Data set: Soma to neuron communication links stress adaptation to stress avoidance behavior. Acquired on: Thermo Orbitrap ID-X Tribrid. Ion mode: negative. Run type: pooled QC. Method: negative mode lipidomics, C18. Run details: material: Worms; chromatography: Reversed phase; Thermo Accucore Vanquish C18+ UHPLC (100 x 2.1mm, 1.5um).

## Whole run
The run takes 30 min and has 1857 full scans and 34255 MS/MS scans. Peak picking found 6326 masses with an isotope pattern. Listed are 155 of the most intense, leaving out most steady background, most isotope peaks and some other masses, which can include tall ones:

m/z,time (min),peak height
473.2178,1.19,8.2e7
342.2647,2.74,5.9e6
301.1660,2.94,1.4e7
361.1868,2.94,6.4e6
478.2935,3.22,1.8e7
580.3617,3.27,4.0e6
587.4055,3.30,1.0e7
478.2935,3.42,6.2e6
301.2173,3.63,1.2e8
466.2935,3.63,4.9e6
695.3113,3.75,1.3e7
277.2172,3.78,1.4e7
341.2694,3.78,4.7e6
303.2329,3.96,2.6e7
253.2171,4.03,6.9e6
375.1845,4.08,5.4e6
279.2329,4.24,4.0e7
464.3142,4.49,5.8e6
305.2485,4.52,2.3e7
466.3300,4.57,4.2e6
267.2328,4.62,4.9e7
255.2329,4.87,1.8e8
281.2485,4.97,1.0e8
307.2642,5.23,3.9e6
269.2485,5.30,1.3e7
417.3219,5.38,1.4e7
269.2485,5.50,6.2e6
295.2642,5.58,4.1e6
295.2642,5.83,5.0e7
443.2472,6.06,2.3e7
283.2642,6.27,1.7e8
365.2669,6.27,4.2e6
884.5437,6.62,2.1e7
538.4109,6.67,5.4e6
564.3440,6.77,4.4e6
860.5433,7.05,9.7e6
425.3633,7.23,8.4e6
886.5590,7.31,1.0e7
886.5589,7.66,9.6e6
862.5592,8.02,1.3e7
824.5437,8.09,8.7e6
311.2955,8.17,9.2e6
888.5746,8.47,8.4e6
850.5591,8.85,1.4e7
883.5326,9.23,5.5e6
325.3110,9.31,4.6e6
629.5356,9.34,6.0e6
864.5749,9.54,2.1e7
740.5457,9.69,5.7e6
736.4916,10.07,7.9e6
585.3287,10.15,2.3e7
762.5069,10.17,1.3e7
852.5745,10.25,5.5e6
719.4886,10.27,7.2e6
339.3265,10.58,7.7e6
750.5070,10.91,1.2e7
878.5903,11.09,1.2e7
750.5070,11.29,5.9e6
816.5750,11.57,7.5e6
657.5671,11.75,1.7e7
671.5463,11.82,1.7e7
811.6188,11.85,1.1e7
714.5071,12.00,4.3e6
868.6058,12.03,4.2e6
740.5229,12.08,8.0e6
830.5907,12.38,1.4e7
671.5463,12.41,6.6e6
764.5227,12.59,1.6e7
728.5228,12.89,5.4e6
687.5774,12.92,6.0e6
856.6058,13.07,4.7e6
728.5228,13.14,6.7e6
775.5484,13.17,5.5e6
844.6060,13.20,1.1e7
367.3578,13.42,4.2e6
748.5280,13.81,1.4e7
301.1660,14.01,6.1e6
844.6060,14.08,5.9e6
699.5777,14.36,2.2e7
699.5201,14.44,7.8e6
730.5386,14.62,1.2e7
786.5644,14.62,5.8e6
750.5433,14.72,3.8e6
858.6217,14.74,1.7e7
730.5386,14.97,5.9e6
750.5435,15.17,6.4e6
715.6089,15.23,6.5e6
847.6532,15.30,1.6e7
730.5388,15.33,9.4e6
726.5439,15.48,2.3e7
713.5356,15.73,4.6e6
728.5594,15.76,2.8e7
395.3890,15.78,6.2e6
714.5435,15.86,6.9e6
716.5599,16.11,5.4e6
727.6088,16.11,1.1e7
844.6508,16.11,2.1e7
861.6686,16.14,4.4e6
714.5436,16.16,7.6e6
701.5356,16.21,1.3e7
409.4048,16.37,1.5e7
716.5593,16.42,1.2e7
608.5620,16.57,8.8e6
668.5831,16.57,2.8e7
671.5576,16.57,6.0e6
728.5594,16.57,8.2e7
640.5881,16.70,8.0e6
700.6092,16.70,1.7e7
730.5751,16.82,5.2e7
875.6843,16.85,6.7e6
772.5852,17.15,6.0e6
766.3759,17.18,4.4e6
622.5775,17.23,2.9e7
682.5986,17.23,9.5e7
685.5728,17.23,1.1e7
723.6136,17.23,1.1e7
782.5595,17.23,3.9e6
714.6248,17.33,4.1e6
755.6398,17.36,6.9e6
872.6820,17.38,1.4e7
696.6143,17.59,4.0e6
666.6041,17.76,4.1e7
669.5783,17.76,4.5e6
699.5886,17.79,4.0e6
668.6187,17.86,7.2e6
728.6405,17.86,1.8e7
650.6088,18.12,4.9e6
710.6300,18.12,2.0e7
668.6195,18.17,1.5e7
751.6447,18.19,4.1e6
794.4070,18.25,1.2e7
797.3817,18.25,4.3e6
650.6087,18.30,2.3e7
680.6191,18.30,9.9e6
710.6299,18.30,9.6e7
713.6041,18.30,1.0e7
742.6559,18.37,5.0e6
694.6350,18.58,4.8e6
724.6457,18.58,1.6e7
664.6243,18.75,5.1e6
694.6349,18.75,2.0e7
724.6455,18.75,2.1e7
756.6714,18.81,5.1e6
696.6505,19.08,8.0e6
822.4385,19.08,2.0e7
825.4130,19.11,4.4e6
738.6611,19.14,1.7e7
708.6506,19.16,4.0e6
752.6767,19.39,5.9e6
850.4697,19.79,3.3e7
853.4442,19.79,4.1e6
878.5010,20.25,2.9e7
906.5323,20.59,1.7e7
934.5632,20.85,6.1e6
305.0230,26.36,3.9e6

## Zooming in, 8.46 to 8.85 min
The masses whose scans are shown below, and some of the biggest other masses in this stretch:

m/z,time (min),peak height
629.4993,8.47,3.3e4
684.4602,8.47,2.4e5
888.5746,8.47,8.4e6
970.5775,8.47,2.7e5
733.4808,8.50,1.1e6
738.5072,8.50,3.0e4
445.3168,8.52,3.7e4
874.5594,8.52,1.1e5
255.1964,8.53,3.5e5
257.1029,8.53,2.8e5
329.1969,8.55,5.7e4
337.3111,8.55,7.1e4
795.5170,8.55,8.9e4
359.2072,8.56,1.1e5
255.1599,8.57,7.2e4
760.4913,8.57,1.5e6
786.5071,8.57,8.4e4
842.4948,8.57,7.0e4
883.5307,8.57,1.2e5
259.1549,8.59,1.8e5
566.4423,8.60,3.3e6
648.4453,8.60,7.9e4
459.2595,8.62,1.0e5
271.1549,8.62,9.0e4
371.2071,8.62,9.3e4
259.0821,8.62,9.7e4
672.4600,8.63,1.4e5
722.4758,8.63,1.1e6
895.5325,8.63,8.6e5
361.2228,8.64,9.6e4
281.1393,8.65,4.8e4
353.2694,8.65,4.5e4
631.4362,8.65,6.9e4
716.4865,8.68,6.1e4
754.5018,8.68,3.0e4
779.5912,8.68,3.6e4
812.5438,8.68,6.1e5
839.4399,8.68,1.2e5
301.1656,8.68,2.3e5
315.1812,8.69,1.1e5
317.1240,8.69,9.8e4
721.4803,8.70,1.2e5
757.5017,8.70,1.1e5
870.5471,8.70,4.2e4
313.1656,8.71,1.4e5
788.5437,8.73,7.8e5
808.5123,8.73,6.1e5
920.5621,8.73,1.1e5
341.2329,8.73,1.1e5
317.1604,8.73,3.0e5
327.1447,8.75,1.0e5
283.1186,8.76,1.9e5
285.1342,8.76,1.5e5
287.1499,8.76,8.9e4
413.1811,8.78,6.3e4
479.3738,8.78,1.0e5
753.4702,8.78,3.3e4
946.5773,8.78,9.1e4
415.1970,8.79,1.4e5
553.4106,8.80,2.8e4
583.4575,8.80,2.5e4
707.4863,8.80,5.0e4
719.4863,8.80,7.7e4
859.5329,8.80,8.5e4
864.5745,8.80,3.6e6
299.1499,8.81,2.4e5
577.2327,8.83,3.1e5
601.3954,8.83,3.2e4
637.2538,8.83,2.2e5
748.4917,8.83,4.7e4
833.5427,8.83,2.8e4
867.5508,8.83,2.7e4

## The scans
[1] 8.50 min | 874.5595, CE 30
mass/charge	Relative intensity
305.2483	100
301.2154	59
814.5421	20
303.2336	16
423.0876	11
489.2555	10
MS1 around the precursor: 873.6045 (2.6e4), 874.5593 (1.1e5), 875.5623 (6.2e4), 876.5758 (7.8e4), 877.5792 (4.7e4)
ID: C49H81NO10P-; most likely C48H80NO8P as [M+HCOO]-. No structure assigned. Confidence 0.99. Likely class: Glycerophospholipids.
Peak assignments: m/z 303.2336 C20H31O2- | m/z 305.2483 C20H33O2-

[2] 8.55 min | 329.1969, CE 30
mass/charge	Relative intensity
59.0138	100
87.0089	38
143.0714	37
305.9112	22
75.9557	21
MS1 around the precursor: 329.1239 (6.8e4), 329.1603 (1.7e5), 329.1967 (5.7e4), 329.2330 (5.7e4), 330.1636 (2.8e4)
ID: Best ion formula, uncertain: C17H29O6-. Confidence 0.56. The spectrum may be mixed.
Peak assignments: m/z 59.0138 C2H3O2- | m/z 87.0089 C3H3O3- | m/z 143.0714 C7H11O3-

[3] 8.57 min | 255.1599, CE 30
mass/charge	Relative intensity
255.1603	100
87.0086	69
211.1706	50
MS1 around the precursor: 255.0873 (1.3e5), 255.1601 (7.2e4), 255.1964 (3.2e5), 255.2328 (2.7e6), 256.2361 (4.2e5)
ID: The ion is C14H23O4-. This ion alone may not settle the call. Confidence 0.94.
Peak assignments: m/z 87.0086 C3H3O3- | m/z 211.1706 C13H23O2- (loss of CO2) | m/z 255.1603 precursor

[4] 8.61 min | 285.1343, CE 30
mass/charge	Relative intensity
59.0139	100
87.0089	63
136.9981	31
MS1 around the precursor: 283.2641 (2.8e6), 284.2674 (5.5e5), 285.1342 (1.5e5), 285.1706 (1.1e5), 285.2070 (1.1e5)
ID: The ion is C14H21O6-. Confidence 0.91.
Peak assignments: m/z 59.0139 C2H3O2- | m/z 87.0089 C3H3O3-

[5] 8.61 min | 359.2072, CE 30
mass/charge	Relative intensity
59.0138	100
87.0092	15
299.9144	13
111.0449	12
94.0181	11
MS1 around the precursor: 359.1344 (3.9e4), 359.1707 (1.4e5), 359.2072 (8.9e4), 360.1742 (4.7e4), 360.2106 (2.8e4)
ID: The ion is C18H31O7-. Confidence 0.96.
Peak assignments: m/z 59.0138 C2H3O2- | m/z 87.0092 C3H3O3- | m/z 111.0449 C6H7O2-

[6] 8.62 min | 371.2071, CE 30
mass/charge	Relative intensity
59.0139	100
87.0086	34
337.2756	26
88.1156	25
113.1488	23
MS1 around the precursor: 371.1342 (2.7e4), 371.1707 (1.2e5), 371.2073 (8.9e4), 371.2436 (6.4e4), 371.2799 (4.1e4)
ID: The ion is C19H31O7-. Confidence 0.97.
Peak assignments: m/z 59.0139 C2H3O2- | m/z 87.0086 C3H3O3-

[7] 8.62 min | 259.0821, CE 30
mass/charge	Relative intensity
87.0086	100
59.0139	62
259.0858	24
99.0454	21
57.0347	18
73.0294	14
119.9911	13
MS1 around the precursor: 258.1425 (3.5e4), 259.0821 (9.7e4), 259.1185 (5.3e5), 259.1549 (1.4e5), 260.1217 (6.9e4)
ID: The ion is C11H15O7-. Confidence 0.99.
Peak assignments: m/z 57.0347 C3H5O- | m/z 59.0139 C2H3O2- | m/z 73.0294 C3H5O2- | m/z 87.0086 C3H3O3- | m/z 99.0454 C5H7O2-

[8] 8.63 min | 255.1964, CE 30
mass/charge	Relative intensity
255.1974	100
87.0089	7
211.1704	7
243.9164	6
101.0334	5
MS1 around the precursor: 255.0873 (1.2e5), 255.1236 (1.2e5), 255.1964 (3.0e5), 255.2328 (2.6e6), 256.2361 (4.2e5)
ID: The ion is C15H27O3-. Confidence 0.96.
Peak assignments: m/z 87.0089 C3H3O3- | m/z 211.1704 C13H23O2- (loss of C2H4O) | m/z 255.1974 precursor

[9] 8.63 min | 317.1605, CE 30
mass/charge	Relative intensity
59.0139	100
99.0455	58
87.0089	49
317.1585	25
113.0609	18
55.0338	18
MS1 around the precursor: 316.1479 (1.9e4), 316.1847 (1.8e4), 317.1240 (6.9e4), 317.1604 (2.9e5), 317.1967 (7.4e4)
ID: The ion is C15H25O7-. Confidence 0.98.
Peak assignments: m/z 59.0139 C2H3O2- | m/z 87.0089 C3H3O3- | m/z 99.0455 C5H7O2- | m/z 113.0609 C6H9O2- | m/z 317.1585 precursor

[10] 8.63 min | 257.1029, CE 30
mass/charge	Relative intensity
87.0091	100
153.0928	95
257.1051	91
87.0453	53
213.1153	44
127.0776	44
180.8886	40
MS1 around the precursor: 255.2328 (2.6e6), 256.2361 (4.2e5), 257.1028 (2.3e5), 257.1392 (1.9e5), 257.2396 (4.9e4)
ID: The ion is C12H17O6-. Confidence 0.97.
Peak assignments: m/z 87.0091 C3H3O3- | m/z 87.0453 C4H7O2- | m/z 153.0928 C9H13O2- | m/z 257.1051 precursor

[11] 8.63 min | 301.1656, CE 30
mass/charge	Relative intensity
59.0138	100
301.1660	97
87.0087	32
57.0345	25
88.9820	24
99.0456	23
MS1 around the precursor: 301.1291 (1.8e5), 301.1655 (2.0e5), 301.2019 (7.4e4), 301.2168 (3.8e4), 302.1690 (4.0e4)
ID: The ion is C15H25O6-. Confidence 0.98.
Peak assignments: m/z 57.0345 C3H5O- | m/z 59.0138 C2H3O2- | m/z 87.0087 C3H3O3- | m/z 99.0456 C5H7O2- | m/z 301.1660 precursor

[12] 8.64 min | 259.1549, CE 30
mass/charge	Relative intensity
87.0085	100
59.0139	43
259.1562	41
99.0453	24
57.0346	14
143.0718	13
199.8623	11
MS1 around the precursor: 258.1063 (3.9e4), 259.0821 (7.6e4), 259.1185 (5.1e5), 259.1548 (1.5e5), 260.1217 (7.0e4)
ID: The ion is C13H23O5-. Confidence 1.00.
Peak assignments: m/z 57.0346 C3H5O- | m/z 59.0139 C2H3O2- | m/z 87.0085 C3H3O3- | m/z 99.0453 C5H7O2- | m/z 143.0718 C7H11O3- | m/z 259.1562 precursor

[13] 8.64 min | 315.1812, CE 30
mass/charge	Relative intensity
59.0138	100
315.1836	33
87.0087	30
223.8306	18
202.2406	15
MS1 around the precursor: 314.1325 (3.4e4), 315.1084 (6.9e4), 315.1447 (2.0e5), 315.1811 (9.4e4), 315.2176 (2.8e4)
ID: The ion is C16H27O6-. Confidence 0.99.
Peak assignments: m/z 59.0138 C2H3O2- | m/z 87.0087 C3H3O3- | m/z 315.1836 precursor

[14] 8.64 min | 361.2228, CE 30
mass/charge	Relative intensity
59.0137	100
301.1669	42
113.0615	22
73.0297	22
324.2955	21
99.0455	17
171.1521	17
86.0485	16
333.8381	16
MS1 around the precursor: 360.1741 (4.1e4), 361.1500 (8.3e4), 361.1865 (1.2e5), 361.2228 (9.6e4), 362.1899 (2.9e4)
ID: The ion is C18H33O7-. Confidence 0.98.
Peak assignments: m/z 59.0137 C2H3O2- | m/z 73.0297 C3H5O2- | m/z 99.0455 C5H7O2- | m/z 113.0615 C6H9O2-

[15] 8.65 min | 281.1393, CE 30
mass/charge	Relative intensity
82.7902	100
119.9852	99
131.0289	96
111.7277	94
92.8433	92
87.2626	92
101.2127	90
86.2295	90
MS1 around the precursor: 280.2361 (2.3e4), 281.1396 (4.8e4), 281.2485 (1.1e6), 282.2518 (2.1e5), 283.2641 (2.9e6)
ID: Best ion formula, uncertain: C15H21O5-. This ion alone may not settle the call. The spectrum may be mixed.

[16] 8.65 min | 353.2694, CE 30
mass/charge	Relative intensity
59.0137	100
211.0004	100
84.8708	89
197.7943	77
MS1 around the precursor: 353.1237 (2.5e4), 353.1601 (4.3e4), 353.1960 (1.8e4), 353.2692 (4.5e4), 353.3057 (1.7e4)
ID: The ion is C21H37O4-. Much of the strong signal is not assigned to this ion. The spectrum may be mixed.

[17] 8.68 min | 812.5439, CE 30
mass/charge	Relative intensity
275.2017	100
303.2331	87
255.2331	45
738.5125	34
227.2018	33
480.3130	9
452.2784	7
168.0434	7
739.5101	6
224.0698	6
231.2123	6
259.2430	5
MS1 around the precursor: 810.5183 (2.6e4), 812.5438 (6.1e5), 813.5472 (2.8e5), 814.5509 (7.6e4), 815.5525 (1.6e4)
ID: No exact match. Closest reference: PC 38:5 ([M+CH3COO]- 866.5917), shifted by -54.0470 (-C4H6). So [M+CH3COO]- of C42H76NO8P. Treat the relationship as a lead only.
Peak assignments: m/z 224.0698 C7H15NO5P- | m/z 227.2018 C14H27O2- | m/z 255.2331 C16H31O2- | m/z 259.2430 C19H31- | m/z 275.2017 C18H27O2- | m/z 303.2331 C20H31O2- | m/z 452.2784 C21H43NO7P-

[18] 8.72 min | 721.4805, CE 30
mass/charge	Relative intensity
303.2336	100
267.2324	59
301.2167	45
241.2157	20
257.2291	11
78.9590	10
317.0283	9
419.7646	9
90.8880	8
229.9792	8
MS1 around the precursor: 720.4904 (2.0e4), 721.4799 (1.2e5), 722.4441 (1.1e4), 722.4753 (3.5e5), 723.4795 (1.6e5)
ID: C41H70O8P-; most likely C41H71O8P as [M-H]-. No structure assigned. Confidence 0.94.
Possible structures for C41H71O8P [M-H]- (probability): CCC=CCC=CCC=CCC=CCCCCCCC(=O)OC(COC(=O)CCCCCCCC=CCCCCCCC)COP(=O)(O)OC (0.46) | CCC=CCC=CCC=CCC=CCCCCC(=O)OC(COC(=O)CCCCCCCC=CCCCCCCCC)COP(=O)(O)OCC (0.03) | not listed (0.51)
Peak assignments: m/z 78.9590 O3P- | m/z 267.2324 C17H31O2- | m/z 301.2167 C20H29O2- | m/z 303.2336 C20H31O2-

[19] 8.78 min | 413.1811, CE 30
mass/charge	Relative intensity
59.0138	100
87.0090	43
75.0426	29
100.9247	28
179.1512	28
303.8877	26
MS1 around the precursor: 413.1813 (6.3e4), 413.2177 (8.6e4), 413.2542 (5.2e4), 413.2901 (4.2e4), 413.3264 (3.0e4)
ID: The ion is C20H29O9-. This ion alone may not settle the call. Confidence 0.93.
Peak assignments: m/z 59.0138 C2H3O2- | m/z 87.0090 C3H3O3-

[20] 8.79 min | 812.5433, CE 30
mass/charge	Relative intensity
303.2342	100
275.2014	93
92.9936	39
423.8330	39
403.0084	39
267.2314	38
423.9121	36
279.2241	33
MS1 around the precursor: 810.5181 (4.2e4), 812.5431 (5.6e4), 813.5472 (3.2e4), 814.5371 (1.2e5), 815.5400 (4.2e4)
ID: Best ion formula, uncertain: C44H79NO10P-. Confidence 0.57.
Peak assignments: m/z 275.2014 C18H27O2-

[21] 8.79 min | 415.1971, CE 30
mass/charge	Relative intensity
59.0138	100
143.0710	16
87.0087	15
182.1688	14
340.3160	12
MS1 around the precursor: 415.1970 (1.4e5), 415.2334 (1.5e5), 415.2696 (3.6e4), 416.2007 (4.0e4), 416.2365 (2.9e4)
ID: Best ion formula, uncertain: C20H31O9-. Confidence 0.71. The spectrum may be mixed.
Peak assignments: m/z 59.0138 C2H3O2- | m/z 87.0087 C3H3O3- | m/z 143.0710 C7H11O3-

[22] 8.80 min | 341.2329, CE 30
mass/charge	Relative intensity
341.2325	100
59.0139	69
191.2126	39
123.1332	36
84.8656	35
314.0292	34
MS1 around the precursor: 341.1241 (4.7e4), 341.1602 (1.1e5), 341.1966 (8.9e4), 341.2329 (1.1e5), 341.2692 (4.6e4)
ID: Best ion formula, uncertain: C19H33O5-. The spectrum may be mixed.

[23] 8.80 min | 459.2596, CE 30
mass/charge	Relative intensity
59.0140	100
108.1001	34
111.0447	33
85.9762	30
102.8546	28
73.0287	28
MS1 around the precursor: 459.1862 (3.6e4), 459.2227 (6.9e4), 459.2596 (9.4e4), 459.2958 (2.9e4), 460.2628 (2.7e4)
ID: Best ion formula, uncertain: C23H39O9-. This scan alone may not settle the call. Confidence 0.77. The spectrum may be mixed.
Peak assignments: m/z 59.0140 C2H3O2- | m/z 73.0287 C3H5O2- | m/z 111.0447 C6H7O2-

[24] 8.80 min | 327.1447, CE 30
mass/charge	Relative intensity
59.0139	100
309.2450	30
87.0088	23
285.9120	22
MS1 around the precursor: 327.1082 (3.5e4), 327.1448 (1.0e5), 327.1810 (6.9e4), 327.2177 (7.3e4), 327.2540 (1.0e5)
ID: Best ion formula, uncertain: C16H23O7-. Confidence 0.85. The spectrum may be mixed.
Peak assignments: m/z 59.0139 C2H3O2- | m/z 87.0088 C3H3O3-

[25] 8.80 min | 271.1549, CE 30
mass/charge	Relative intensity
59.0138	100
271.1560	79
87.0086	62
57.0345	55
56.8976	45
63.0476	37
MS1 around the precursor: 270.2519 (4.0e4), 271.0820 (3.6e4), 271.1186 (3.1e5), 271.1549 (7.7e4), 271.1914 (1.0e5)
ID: Best ion formula, uncertain: C14H23O5-. Confidence 0.85. The spectrum may be mixed.
Peak assignments: m/z 57.0345 C3H5O- | m/z 59.0138 C2H3O2- | m/z 87.0086 C3H3O3- | m/z 271.1560 precursor

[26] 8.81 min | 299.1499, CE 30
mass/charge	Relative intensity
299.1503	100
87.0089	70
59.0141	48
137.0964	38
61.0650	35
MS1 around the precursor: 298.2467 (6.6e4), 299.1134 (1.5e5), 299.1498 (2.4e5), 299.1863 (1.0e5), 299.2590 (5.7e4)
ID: Best ion formula, uncertain: C15H23O6-. Confidence 0.90. The spectrum may be mixed.
Peak assignments: m/z 59.0141 C2H3O2- | m/z 61.0650 C3H9O- | m/z 87.0089 C3H3O3- | m/z 137.0964 C9H13O- | m/z 299.1503 precursor

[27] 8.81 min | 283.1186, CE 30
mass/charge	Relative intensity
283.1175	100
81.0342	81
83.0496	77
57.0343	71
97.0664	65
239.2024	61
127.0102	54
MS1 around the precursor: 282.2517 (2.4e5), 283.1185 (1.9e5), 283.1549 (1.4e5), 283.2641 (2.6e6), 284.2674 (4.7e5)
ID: Best ion formula, uncertain: C14H19O6-. This scan alone may not settle the call. Confidence 0.83. The spectrum may be mixed.
Peak assignments: m/z 57.0343 C3H5O- | m/z 81.0342 C5H5O- | m/z 83.0496 C5H7O- | m/z 97.0664 C6H9O- | m/z 283.1175 precursor

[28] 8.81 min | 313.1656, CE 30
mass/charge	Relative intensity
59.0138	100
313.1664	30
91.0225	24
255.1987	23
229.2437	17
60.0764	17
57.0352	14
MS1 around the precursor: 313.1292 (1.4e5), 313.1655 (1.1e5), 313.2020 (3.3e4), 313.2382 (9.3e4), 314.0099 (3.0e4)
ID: Best ion formula, uncertain: C16H25O6-. This scan alone may not settle the call. Confidence 0.88. The spectrum may be mixed.
Peak assignments: m/z 57.0352 C3H5O- | m/z 59.0138 C2H3O2- | m/z 313.1664 precursor

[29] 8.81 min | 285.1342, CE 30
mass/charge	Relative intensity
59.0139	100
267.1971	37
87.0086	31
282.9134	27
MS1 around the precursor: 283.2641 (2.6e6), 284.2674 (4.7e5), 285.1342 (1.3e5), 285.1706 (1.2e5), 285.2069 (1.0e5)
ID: Best ion formula, uncertain: C14H21O6-. Confidence 0.87. The spectrum may be mixed.
Peak assignments: m/z 59.0139 C2H3O2- | m/z 87.0086 C3H3O3-

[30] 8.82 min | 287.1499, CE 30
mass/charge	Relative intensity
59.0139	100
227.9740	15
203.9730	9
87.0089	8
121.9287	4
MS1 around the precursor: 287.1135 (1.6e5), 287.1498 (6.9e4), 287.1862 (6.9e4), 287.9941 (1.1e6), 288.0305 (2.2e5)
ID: Best ion formula, uncertain: C14H23O6-. Confidence 0.57. The spectrum may be mixed.
Peak assignments: m/z 59.0139 C2H3O2- | m/z 87.0089 C3H3O3-

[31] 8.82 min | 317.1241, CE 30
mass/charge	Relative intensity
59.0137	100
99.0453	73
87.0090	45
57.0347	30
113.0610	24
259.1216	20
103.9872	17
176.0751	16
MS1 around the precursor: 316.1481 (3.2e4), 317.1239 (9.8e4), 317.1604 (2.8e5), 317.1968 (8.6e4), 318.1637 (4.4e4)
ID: Best ion formula, uncertain: C14H21O8-. Confidence 0.57. The spectrum may be mixed.
Peak assignments: m/z 57.0347 C3H5O- | m/z 59.0137 C2H3O2- | m/z 87.0090 C3H3O3- | m/z 99.0453 C5H7O2- | m/z 113.0610 C6H9O2-

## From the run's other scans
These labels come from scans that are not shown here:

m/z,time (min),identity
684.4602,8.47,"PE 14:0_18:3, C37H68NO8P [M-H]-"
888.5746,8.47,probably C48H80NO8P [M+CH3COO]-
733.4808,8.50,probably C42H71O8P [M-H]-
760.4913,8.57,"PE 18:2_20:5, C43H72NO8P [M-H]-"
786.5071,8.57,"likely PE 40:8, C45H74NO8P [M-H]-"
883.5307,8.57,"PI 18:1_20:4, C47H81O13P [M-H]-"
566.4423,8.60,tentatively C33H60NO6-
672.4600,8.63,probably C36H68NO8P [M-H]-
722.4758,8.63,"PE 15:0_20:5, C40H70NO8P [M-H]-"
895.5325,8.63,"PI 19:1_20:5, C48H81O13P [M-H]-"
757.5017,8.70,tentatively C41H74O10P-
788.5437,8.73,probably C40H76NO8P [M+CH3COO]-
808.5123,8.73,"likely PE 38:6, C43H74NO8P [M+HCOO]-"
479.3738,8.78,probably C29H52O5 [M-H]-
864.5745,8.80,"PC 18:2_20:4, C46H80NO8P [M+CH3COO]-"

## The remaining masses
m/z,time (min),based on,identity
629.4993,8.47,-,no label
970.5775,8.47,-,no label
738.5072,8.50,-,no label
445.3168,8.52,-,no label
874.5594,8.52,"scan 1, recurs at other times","probably C48H80NO8P [M+HCOO]- (perhaps background, or a peak's tail)"
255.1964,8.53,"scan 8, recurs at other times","C15H27O3- (perhaps background, or a peak's tail)"
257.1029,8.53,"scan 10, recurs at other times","C12H17O6- (perhaps background, or a peak's tail)"
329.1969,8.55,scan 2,tentatively C17H29O6- (the spectrum may be mixed)
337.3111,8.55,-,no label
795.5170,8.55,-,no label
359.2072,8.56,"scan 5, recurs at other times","C18H31O7- (perhaps background, or a peak's tail)"
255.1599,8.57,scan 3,probably C14H23O4-
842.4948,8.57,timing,probably [M-H+CH3COONa]- of the molecule that gives 760.4913 (PE 18:2_20:5)
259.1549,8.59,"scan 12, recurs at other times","C13H23O5- (perhaps background, or a peak's tail)"
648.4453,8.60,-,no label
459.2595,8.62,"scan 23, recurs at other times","tentatively C23H39O9- (the spectrum may be mixed) (perhaps background, or a peak's tail)"
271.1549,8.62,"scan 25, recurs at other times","tentatively C14H23O5- (the spectrum may be mixed) (perhaps background, or a peak's tail)"
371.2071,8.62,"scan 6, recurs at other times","C19H31O7- (perhaps background, or a peak's tail)"
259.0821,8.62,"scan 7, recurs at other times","C11H15O7- (perhaps background, or a peak's tail)"
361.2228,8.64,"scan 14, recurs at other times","C18H33O7- (perhaps background, or a peak's tail)"
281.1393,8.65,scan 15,tentatively C15H21O5- (the spectrum may be mixed)
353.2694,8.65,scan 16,probably C21H37O4- (the spectrum may be mixed)
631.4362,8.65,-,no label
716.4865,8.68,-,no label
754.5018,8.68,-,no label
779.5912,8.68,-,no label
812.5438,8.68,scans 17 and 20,probably C42H76NO8P [M+CH3COO]-
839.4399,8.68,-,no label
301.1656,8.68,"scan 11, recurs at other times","C15H25O6- (perhaps background, or a peak's tail)"
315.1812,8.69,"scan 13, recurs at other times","C16H27O6- (perhaps background, or a peak's tail)"
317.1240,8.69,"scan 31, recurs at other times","tentatively C14H21O8- (the spectrum may be mixed) (perhaps background, or a peak's tail)"
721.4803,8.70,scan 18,probably C41H71O8P [M-H]-
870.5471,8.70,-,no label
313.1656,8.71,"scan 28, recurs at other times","tentatively C16H25O6- (the spectrum may be mixed) (perhaps background, or a peak's tail)"
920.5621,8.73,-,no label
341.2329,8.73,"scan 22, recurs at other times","tentatively C19H33O5- (the spectrum may be mixed) (perhaps background, or a peak's tail)"
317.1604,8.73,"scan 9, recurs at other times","C15H25O7- (perhaps background, or a peak's tail)"
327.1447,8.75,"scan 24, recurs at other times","tentatively C16H23O7- (the spectrum may be mixed) (perhaps background, or a peak's tail)"
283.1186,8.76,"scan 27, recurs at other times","tentatively C14H19O6- (the spectrum may be mixed) (perhaps background, or a peak's tail)"
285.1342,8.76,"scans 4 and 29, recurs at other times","C14H21O6- (perhaps background, or a peak's tail)"
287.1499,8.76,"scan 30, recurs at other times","tentatively C14H23O6- (the spectrum may be mixed) (perhaps background, or a peak's tail)"
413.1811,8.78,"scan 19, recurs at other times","probably C20H29O9- (perhaps background, or a peak's tail)"
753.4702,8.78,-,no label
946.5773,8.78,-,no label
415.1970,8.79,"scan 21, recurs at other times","tentatively C20H31O9- (the spectrum may be mixed) (perhaps background, or a peak's tail)"
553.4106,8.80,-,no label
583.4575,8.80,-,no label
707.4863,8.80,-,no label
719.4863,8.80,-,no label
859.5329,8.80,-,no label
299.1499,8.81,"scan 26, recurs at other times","tentatively C15H23O6- (the spectrum may be mixed) (perhaps background, or a peak's tail)"
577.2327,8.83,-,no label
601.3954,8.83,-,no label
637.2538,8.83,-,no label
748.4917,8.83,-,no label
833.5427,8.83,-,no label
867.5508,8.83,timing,probably [M+NO3]- of the molecule that gives 864.5745 (PC 18:2_20:4)

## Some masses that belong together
- At 8.57 min, 2 masses probably come from one molecule, PE 18:2_20:5 (C43H72NO8P): 760.4913 [M-H]- and 842.4948 [M-H+CH3COONa]-.
- At 8.80 min, 2 masses probably come from one molecule, PC 18:2_20:4 (C46H80NO8P): 864.5745 [M+CH3COO]- and 867.5508 [M+NO3]-.